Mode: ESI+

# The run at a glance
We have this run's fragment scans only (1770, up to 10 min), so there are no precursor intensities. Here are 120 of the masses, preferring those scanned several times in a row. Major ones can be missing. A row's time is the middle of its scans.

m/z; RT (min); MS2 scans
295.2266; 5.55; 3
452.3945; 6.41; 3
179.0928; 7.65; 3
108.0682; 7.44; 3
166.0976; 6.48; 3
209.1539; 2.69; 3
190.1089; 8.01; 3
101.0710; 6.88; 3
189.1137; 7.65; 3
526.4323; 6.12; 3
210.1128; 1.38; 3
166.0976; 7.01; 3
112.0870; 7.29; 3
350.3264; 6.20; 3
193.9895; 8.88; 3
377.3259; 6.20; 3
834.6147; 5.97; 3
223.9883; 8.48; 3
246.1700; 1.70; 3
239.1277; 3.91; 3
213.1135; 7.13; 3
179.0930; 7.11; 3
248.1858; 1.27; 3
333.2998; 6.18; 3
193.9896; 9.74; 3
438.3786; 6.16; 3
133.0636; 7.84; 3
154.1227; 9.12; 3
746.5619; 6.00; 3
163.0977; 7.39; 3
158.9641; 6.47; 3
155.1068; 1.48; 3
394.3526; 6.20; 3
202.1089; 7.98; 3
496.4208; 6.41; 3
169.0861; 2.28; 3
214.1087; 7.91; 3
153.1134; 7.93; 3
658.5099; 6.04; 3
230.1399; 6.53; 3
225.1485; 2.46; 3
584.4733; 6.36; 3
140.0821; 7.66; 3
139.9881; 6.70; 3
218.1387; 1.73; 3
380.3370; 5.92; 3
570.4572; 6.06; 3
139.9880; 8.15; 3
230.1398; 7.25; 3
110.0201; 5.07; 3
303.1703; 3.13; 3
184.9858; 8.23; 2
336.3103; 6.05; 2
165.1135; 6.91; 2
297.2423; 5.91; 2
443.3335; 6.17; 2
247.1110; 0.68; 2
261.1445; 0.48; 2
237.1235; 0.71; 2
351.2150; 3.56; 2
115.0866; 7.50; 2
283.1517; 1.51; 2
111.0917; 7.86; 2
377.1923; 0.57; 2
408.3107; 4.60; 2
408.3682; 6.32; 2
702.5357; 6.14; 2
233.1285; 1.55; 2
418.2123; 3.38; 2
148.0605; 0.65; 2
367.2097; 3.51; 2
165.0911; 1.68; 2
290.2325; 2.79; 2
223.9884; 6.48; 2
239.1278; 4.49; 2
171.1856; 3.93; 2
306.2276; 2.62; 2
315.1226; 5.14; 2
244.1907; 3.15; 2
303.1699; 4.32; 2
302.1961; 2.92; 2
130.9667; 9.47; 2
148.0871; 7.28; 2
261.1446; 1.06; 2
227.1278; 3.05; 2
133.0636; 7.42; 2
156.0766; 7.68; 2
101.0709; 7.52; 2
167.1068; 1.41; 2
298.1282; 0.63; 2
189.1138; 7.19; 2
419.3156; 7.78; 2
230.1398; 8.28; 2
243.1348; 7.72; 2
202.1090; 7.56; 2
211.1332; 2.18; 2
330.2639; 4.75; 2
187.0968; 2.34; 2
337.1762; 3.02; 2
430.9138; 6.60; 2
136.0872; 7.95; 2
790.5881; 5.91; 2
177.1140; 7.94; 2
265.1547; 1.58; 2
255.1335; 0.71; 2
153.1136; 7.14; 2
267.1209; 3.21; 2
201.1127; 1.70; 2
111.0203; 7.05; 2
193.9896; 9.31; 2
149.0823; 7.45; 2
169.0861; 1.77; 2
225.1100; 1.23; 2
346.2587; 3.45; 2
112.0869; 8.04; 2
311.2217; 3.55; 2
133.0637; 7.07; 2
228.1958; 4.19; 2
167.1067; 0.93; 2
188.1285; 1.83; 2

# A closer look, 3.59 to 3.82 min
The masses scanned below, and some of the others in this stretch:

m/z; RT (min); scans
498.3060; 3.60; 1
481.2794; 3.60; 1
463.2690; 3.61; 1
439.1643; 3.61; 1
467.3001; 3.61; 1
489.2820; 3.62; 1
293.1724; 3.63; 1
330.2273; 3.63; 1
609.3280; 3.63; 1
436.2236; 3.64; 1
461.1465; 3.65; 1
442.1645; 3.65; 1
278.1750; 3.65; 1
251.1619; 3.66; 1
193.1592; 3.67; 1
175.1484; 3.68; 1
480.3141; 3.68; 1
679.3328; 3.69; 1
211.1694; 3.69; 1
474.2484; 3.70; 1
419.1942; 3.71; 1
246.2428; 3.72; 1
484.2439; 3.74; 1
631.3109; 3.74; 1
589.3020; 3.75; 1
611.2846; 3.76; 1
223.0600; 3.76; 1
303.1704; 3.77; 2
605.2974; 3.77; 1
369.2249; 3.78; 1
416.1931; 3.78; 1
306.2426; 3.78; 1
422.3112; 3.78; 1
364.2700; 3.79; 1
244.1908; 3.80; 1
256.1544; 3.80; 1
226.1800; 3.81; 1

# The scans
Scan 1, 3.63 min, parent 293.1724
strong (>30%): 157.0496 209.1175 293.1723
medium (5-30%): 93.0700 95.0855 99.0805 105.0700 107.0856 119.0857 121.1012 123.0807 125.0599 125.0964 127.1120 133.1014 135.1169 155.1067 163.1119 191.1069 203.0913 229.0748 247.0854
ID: Best ion formula, uncertain: C15H26NaO4+. The call may need more than this one scan. Estimated probability 0.52.
Assigned peaks: 293.1723 C15H26NaO4+ (precursor); 209.1175 C12H17O3+; 191.1069 C12H15O2+; 163.1119 C11H15O+; 157.0496 C7H9O4+; 155.1067 C9H15O2+; 135.1169 C10H15+; 133.1014 C10H13+; 127.1120 C8H15O+; 125.0964 C8H13O+; 125.0599 C7H9O2+; 123.0807 C8H11O+; 121.1012 C9H13+; 119.0857 C9H11+; 107.0856 C8H11+; 105.0700 C8H9+; 99.0805 C6H11O+; 95.0855 C7H11+; 93.0700 C7H9+

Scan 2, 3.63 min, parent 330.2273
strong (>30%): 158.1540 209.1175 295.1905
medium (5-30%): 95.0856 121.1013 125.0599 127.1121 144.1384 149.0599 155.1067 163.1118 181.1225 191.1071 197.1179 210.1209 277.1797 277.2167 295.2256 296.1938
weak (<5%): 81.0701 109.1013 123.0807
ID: The ion is C17H32NO5+. Estimated probability 0.97.
Assigned peaks: 295.1905 C17H27O4+; 277.1797 C17H25O3+; 197.1179 C11H17O3+; 181.1225 C11H17O2+; 163.1118 C11H15O+; 158.1540 C9H20NO+; 155.1067 C9H15O2+; 149.0599 C9H9O2+; 127.1121 C8H15O+; 125.0599 C7H9O2+; 123.0807 C8H11O+; 121.1013 C9H13+; 109.1013 C8H13+; 95.0856 C7H11+; 81.0701 C6H9+

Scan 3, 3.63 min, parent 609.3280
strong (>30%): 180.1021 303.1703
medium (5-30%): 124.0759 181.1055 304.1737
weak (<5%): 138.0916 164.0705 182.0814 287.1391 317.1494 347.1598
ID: Best ion formula, uncertain: C33H45N4O7+. Estimated probability 0.87. Likely class: Tetrapyrroles and derivatives.
Assigned peaks: 303.1703 C17H23N2O3+; 180.1021 C10H14NO2+; 124.0759 C7H10NO+

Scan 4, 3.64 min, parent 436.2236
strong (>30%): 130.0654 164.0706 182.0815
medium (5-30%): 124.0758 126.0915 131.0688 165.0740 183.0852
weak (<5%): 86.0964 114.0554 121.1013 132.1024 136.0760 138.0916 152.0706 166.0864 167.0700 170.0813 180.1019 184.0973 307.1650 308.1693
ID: Best ion formula, uncertain: C25H30N3O4+. Estimated probability 0.66.
Assigned peaks: 182.0815 C9H12NO3+; 166.0864 C9H12NO2+; 164.0706 C9H10NO2+; 138.0916 C8H12NO+; 130.0654 C9H8N+; 126.0915 C7H12NO+; 124.0758 C7H10NO+

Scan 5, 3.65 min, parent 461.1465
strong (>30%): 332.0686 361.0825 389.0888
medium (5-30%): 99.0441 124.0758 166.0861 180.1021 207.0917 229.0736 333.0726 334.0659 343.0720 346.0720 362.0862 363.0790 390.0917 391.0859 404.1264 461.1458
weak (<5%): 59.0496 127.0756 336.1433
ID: Best ion formula, uncertain: C22H23ClN6NaO2+. Estimated probability 0.62.
Assigned peaks: 461.1458 C22H23ClN6NaO2+ (precursor); 389.0888 C18H15ClN6NaO+; 361.0825 C18H15ClN4NaO+; 346.0720 C18H14ClN3NaO+; 336.1433 C16H19N5NaO2+; 127.0756 C7H11O2+; 124.0758 C7H10NO+; 99.0441 C5H7O2+; 59.0496 C3H7O+

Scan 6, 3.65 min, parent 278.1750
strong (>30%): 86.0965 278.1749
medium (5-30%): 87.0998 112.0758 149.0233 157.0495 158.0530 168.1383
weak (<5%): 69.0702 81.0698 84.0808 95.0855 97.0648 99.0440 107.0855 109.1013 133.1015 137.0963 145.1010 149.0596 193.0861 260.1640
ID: [M+H]+ of C16H23NO3, probably O=C(CCCCc1ccc(O)c(O)c1)N1CCCCC1. Estimated probability 0.77. Likely class: Piperidines.
Candidates for C16H23NO3 [M+H]+, with the chance of each: O=C(CCCCc1ccc(O)c(O)c1)N1CCCCC1 0.77; something else 0.23
Assigned peaks: 278.1749 C16H24NO3+ (precursor); 168.1383 C10H18NO+ (piece *CCCCC(=O)N1CCCCC1); 149.0596 C9H9O2+; 149.0233 C8H5O3+; 112.0758 C6H10NO+ (piece *C(=O)N1CCCCC1); 86.0965 C5H12N+ (piece *N1CCCCC1)

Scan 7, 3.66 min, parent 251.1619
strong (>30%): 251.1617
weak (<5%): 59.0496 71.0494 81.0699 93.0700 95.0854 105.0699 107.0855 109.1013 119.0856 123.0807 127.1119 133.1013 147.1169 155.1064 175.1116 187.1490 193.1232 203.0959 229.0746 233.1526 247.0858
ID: Best ion formula, uncertain: C13H24NaO3+. A better scan would help confirm this. Estimated probability 0.73.
Assigned peaks: 251.1617 C13H24NaO3+ (precursor); 155.1064 C9H15O2+; 147.1169 C11H15+; 133.1013 C10H13+; 127.1119 C8H15O+; 123.0807 C8H11O+; 119.0856 C9H11+; 109.1013 C8H13+; 107.0855 C8H11+; 105.0699 C8H9+; 95.0854 C7H11+; 93.0700 C7H9+; 81.0699 C6H9+; 71.0494 C4H7O+; 59.0496 C3H7O+

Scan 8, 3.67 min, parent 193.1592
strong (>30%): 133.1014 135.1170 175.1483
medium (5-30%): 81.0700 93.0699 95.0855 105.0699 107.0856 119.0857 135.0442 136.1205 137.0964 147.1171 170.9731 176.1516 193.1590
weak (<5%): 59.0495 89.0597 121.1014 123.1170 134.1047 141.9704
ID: Likely formula C13H20O ([M+H]+, ion C13H21O+). Estimated probability 0.78.
Candidates for C13H20O [M+H]+, with the chance of each: Ionone, CC(=O)C=CC1C(C)=CCCC1(C)C 0.10; 1-(3-methyl-6-prop-1-en-2-ylcyclohex-2-en-1-yl)propan-2-one, C=C(C)C1CCC(C)=CC1CC(C)=O 0.05; pseudoionone, CC(=O)C=CC=C(C)CCC=C(C)C 0.04; something else 0.81
Assigned peaks: 193.1590 C13H21O+ (precursor); 175.1483 C13H19+; 147.1171 C11H15+; 137.0964 C9H13O+; 135.1170 C10H15+; 133.1014 C10H13+; 123.1170 C9H15+; 121.1014 C9H13+; 119.0857 C9H11+; 107.0856 C8H11+; 105.0699 C8H9+; 95.0855 C7H11+; 93.0699 C7H9+; 81.0700 C6H9+

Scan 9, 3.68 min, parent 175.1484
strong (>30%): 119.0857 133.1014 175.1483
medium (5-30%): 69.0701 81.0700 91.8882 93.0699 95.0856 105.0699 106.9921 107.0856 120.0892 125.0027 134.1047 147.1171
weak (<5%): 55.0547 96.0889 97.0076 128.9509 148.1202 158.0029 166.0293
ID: Comes out with scan 8, and together they fit one molecule, C13H20O, as [M+H]+ there and [M+H-H2O]+ here. So this ion is probably C13H19+.
Assigned peaks: 175.1483 C13H19+ (precursor); 147.1171 C11H15+; 133.1014 C10H13+; 119.0857 C9H11+; 107.0856 C8H11+; 105.0699 C8H9+; 95.0856 C7H11+; 93.0699 C7H9+; 81.0700 C6H9+; 69.0701 C5H9+; 55.0547 C4H7+

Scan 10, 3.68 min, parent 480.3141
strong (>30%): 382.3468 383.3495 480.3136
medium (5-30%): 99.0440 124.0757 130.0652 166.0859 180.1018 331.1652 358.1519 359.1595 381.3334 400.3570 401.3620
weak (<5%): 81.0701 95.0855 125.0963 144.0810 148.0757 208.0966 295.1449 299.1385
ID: Best ion formula, uncertain: C27H46NO4S+. Estimated probability 0.89. Likely class: Steroids and steroid derivatives.
Assigned peaks: 480.3136 C27H46NO4S+ (precursor); 400.3570 C27H46NO+; 382.3468 C27H44N+; 208.0966 C11H14NO3+; 180.1018 C10H14NO2+; 166.0859 C9H12NO2+; 148.0757 C9H10NO+; 130.0652 C9H8N+; 125.0963 C8H13O+; 124.0757 C7H10NO+; 99.0440 C5H7O2+; 95.0855 C7H11+; 81.0701 C6H9+

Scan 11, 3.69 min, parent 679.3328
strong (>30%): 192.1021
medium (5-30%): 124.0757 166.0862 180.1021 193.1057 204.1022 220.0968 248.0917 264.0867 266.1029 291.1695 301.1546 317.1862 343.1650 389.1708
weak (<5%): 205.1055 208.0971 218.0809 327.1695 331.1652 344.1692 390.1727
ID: Best ion formula, uncertain: C34H48N4NaO9+. This ion alone may not settle the call. Estimated probability 0.55.
Assigned peaks: 389.1708 C20H25N2O6+; 343.1650 C19H23N2O4+; 331.1652 C18H23N2O4+; 317.1862 C18H25N2O3+; 301.1546 C17H21N2O3+; 291.1695 C16H23N2O3+; 266.1029 C13H16NO5+; 264.0867 C13H14NO5+; 248.0917 C13H14NO4+; 220.0968 C12H14NO3+; 208.0971 C11H14NO3+; 204.1022 C12H14NO2+; 192.1021 C11H14NO2+; 180.1021 C10H14NO2+; 166.0862 C9H12NO2+; 124.0757 C7H10NO+

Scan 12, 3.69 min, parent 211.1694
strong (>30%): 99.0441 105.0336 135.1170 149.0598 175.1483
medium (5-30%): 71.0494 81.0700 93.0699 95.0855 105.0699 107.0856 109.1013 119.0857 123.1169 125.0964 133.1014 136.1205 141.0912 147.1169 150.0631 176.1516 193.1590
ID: Likely formula C13H22O2 ([M+H]+, ion C13H23O2+). Estimated probability 0.99.
Assigned peaks: 193.1590 C13H21O+; 175.1483 C13H19+; 147.1169 C11H15+; 141.0912 C8H13O2+; 135.1170 C10H15+; 133.1014 C10H13+; 125.0964 C8H13O+; 123.1169 C9H15+; 109.1013 C8H13+; 107.0856 C8H11+; 105.0699 C8H9+; 99.0441 C5H7O2+; 95.0855 C7H11+; 93.0699 C7H9+; 81.0700 C6H9+; 71.0494 C4H7O+

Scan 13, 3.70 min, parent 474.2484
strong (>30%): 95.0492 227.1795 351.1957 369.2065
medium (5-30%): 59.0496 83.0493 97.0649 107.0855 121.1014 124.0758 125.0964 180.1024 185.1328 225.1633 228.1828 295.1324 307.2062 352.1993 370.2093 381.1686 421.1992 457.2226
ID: Best ion formula, uncertain: C26H36NO7+. This ion alone may not settle the call. Estimated probability 0.62.
Assigned peaks: 457.2226 C26H33O7+; 381.1686 C23H25O5+; 369.2065 C23H29O4+; 351.1957 C23H27O3+; 307.2062 C22H27O+; 295.1324 C19H19O3+; 227.1795 C17H23+; 225.1633 C17H21+; 185.1328 C14H17+; 180.1024 C10H14NO2+; 125.0964 C8H13O+; 124.0758 C7H10NO+; 121.1014 C9H13+; 107.0855 C8H11+; 97.0649 C6H9O+; 95.0492 C6H7O+; 83.0493 C5H7O+; 59.0496 C3H7O+

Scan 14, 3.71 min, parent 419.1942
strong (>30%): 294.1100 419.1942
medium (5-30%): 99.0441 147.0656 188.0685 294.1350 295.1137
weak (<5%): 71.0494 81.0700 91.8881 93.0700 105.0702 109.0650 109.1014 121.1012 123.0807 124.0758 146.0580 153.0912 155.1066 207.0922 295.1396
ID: Best ion formula, uncertain: C23H28N2NaO4+. Estimated probability 0.60.
Assigned peaks: 419.1942 C23H28N2NaO4+ (precursor); 294.1350 C16H19N2NaO2+•; 294.1100 C16H17NNaO3+; 207.0922 C14H11N2+; 188.0685 C9H11NNaO2+; 147.0656 C6H11O4+; 146.0580 C7H9NNaO+; 124.0758 C7H10NO+; 123.0807 C8H11O+; 121.1012 C9H13+; 109.0650 C7H9O+; 99.0441 C5H7O2+; 81.0700 C6H9+; 71.0494 C4H7O+

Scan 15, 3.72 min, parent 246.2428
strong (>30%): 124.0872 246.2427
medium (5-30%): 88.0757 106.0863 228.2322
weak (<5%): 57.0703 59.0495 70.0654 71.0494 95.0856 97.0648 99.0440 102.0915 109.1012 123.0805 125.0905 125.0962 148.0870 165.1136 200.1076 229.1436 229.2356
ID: The ion is C14H32NO2+.

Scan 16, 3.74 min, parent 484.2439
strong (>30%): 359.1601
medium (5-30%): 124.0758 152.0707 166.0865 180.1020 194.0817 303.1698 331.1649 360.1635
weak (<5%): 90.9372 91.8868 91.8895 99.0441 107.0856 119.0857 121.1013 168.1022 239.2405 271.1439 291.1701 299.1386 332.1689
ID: Likely formula C26H33N3O6 ([M+H]+, ion C26H34N3O6+). Estimated probability 0.93. Likely class: Tetrapyrroles and derivatives.
Assigned peaks: 359.1601 C19H23N2O5+; 331.1649 C18H23N2O4+; 303.1698 C17H23N2O3+; 291.1701 C16H23N2O3+; 271.1439 C16H19N2O2+; 194.0817 C10H12NO3+; 180.1020 C10H14NO2+; 166.0865 C9H12NO2+; 152.0707 C8H10NO2+; 124.0758 C7H10NO+

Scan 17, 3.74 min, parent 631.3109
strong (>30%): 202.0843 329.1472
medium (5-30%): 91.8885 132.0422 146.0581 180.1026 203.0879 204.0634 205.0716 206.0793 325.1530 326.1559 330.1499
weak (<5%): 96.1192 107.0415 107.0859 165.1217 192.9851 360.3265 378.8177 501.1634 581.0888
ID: Best ion formula, uncertain: C33H44N4NaO7+. Estimated probability 0.51.
Candidates for C33H44N4O7 [M+Na]+, with the chance of each: CCC1=C(C)C(Cc2[nH]c(Cc3[nH]c(CC4NC(=O)C(C)=C4CCO)c(C)c3CCC(=O)O)c(CCC(=O)O)c2C)NC1=O 0.25; something else 0.75
Assigned peaks: 501.1634 C26H26N2NaO7+; 325.1530 C17H22N2NaO3+; 206.0793 C9H13NNaO3+; 204.0634 C9H11NNaO3+; 202.0843 C10H13NNaO2+; 180.1026 C10H14NO2+; 146.0581 C7H9NNaO+; 132.0422 C6H7NNaO+

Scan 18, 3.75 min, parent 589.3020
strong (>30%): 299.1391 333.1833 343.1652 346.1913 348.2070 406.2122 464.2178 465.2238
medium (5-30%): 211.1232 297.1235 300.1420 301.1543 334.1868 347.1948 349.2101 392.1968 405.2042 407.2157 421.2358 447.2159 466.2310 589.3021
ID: Likely formula C33H40N4O6 ([M+H]+, ion C33H41N4O6+). Estimated probability 0.83. Likely class: Tetrapyrroles and derivatives.
Candidates for C33H40N4O6 [M+H]+, with the chance of each: CC=C1C(=CC2=NC(=Cc3[nH]c(CC4NC(=O)C(CC)=C4C)c(C)c3CCC(=O)O)C(CCC(=O)O)=C2C)NC(=O)C1C (in silico) 0.10; something else 0.90
Assigned peaks: 589.3021 C33H41N4O6+ (precursor); 464.2178 C26H30N3O5+; 447.2159 C28H31O5+; 421.2358 C25H31N3O3+•; 406.2122 C24H28N3O3+; 405.2042 C24H27N3O3+•; 392.1968 C23H26N3O3+; 348.2070 C22H26N3O+; 346.1913 C22H24N3O+; 343.1652 C19H23N2O4+; 333.1833 C21H23N3O+•; 301.1543 C17H21N2O3+; 299.1391 C17H19N2O3+; 297.1235 C17H17N2O3+; 211.1232 C14H15N2+

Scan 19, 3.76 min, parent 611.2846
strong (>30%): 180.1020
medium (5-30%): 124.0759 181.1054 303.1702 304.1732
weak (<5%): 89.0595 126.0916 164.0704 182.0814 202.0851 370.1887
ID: Comes out with scan 18, and the two masses fit one molecule, C33H40N4O6, as [M+H]+ there and [M+Na]+ here. The ion is then C33H40N4NaO6+.
Candidates for C33H40N4O6 [M+Na]+, with the chance of each: C=CC1=C(C)C(Cc2[nH]c(Cc3[nH]c(CC4NC(=O)C(C)=C4C=C)c(C)c3CCC(=O)O)c(CCC(=O)O)c2C)NC1=O 0.17; something else 0.83
Assigned peaks: 303.1702 C17H23N2O3+; 180.1020 C10H14NO2+; 124.0759 C7H10NO+

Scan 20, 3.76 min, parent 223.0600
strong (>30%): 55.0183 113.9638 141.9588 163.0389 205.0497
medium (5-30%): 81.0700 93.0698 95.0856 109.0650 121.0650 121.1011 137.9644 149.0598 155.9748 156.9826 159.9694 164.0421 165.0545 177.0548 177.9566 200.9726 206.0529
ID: Likely formula C11H10O5 ([M+H]+, ion C11H11O5+). Estimated probability 0.90.
Assigned peaks: 205.0497 C11H9O4+; 177.0548 C10H9O3+; 165.0545 C9H9O3+; 163.0389 C9H7O3+; 149.0598 C9H9O2+; 121.0650 C8H9O+; 109.0650 C7H9O+; 93.0698 C7H9+; 55.0183 C3H3O+

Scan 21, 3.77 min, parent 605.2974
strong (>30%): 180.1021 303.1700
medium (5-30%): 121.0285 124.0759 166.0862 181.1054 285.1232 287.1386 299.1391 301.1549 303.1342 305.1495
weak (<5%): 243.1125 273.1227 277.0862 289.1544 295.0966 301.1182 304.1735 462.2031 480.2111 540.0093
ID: The ion is C33H41N4O7+. Estimated probability 0.90. Likely class: Tetrapyrroles and derivatives.
Assigned peaks: 305.1495 C16H21N2O4+; 303.1700 C17H23N2O3+; 303.1342 C16H19N2O4+; 301.1549 C17H21N2O3+; 299.1391 C17H19N2O3+; 287.1386 C16H19N2O3+; 285.1232 C16H17N2O3+; 180.1021 C10H14NO2+; 166.0862 C9H12NO2+; 124.0759 C7H10NO+; 121.0285 C7H5O2+

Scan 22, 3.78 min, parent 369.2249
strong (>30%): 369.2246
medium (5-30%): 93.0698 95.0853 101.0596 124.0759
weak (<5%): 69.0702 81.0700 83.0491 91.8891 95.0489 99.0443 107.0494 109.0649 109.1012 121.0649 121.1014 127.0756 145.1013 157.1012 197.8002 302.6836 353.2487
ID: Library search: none. No formula scored well. Fragments with one fitting formula: 157.1012 C12H13+, 145.1013 C11H13+, 127.0756 C7H11O2+, 124.0759 C7H10NO+, 121.1014 C9H13+, 121.0649 C8H9O+, 109.1012 C8H13+, 109.0649 C7H9O+, 107.0494 C7H7O+, 101.0596 C5H9O2+, 99.0443 C5H7O2+, 95.0853 C7H11+, 95.0489 C6H7O+, 93.0698 C7H9+, 83.0491 C5H7O+, 81.0700 C6H9+, 69.0702 C5H9+.

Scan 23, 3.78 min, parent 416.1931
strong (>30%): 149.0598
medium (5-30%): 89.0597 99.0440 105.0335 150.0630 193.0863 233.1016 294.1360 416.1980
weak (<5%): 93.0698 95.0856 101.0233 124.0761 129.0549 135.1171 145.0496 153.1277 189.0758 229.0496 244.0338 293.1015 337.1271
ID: Likely formula C19H26O9 ([M+NH4]+, ion C19H30NO9+). Estimated probability 0.95. Likely class: Benzene and substituted derivatives.
Candidates for C19H26O9 [M+NH4]+, with the chance of each: O=C(CCC(=O)OCCOCCOC(=O)c1ccccc1)OCCOCCO (in silico) 0.21; something else 0.79
Assigned peaks: 233.1016 C10H17O6+; 193.0863 C11H13O3+; 189.0758 C8H13O5+; 149.0598 C9H9O2+; 145.0496 C6H9O4+; 105.0335 C7H5O+; 99.0440 C5H7O2+; 89.0597 C4H9O2+

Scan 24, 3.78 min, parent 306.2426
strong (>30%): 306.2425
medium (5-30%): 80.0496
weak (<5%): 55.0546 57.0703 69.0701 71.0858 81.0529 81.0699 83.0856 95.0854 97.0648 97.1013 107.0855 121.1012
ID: The ion is C19H32NO2+. Estimated probability 1.00.
Assigned peaks: 306.2425 C19H32NO2+ (precursor); 80.0496 C5H6N+; 69.0701 C5H9+

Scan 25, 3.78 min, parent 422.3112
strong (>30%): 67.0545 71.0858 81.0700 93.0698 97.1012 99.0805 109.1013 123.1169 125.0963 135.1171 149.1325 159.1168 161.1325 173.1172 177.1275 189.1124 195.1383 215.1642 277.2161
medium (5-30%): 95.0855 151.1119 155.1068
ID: Likely the lipid MG 18:1;O3 (C21H40O7, [M+NH4]+). Estimated probability 0.84.
Assigned peaks: 277.2161 C18H29O2+; 215.1642 C12H23O3+; 195.1383 C12H19O2+; 189.1124 C9H17O4+; 177.1275 C12H17O+; 173.1172 C9H17O3+; 161.1325 C12H17+; 159.1168 C12H15+; 155.1068 C9H15O2+; 151.1119 C10H15O+; 149.1325 C11H17+; 135.1171 C10H15+; 125.0963 C8H13O+; 123.1169 C9H15+; 109.1013 C8H13+; 99.0805 C6H11O+; 97.1012 C7H13+; 95.0855 C7H11+; 93.0698 C7H9+; 81.0700 C6H9+; 71.0858 C5H11+; 67.0545 C5H7+

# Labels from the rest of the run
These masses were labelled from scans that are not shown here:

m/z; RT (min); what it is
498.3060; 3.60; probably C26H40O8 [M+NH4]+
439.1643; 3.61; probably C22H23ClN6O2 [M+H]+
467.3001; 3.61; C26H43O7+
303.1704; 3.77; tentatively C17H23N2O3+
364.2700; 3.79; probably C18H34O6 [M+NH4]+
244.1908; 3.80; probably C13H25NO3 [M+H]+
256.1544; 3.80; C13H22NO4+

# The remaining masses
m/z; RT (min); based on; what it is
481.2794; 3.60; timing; probably [M+H]+ of the molecule that gives 498.3060 (C26H40O8)
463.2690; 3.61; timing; probably [M+H-H2O]+ of the molecule that gives 498.3060 (C26H40O8)
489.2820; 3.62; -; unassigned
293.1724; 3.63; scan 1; tentatively C15H26NaO4+
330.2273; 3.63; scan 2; C17H32NO5+
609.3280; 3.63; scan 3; tentatively C33H45N4O7+
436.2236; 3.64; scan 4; tentatively C25H30N3O4+
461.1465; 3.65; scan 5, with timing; probably [M+Na]+ of the molecule that gives 439.1643 (C22H23ClN6O2)
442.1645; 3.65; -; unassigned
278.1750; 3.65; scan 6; likely O=C(CCCCc1ccc(O)c(O)c1)N1CCCCC1, C16H23NO3 [M+H]+
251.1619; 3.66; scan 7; tentatively C13H24NaO3+
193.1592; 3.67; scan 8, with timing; probably [M+H-H2O]+ of the molecule that gives 211.1694 (C13H22O2)
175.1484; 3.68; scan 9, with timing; probably [M+H-2H2O]+ of the molecule that gives 211.1694 (C13H22O2)
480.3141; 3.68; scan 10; tentatively C27H46NO4S+
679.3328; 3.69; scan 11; tentatively C34H48N4NaO9+
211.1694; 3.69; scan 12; probably C13H22O2 [M+H]+
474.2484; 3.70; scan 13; tentatively C26H36NO7+
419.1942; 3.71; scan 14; tentatively C23H28N2NaO4+
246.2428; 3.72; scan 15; probably C14H32NO2+
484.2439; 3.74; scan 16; probably C26H33N3O6 [M+H]+
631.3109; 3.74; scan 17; tentatively C33H44N4NaO7+
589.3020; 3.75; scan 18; probably C33H40N4O6 [M+H]+
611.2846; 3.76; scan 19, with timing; probably [M+Na]+ of the molecule that gives 589.3020 (C33H40N4O6)
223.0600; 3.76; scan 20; probably C11H10O5 [M+H]+
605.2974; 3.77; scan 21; C33H41N4O7+
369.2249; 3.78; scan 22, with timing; probably [M+Na]+ of the molecule that gives 364.2700 (C18H34O6)
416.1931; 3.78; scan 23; probably C19H26O9 [M+NH4]+
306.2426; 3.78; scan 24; C19H32NO2+
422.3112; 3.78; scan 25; likely MG 18:1;O3, C21H40O7 [M+NH4]+
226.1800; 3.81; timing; probably [M+H-H2O]+ of the molecule that gives 244.1908 (C13H25NO3)

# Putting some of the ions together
- At 3.60 min, 3 masses probably come from one molecule, C26H40O8: 498.3060 [M+NH4]+, 481.2794 [M+H]+ and 463.2690 [M+H-H2O]+.
- At 3.61 min, 2 masses probably come from one molecule, C22H23ClN6O2: 439.1643 [M+H]+ and 461.1465 [M+Na]+.
- At 3.69 min, 3 masses probably come from one molecule, C13H22O2: 211.1694 [M+H]+, 193.1592 [M+H-H2O]+ and 175.1484 [M+H-2H2O]+.
- At 3.75 min, 2 masses probably come from one molecule, C33H40N4O6: 589.3020 [M+H]+ and 611.2846 [M+Na]+.
- At 3.79 min, 2 masses probably come from one molecule, C18H34O6: 364.2700 [M+NH4]+ and 369.2249 [M+Na]+.
- At 3.80 min, 2 masses probably come from one molecule, C13H25NO3: 244.1908 [M+H]+ and 226.1800 [M+H-H2O]+.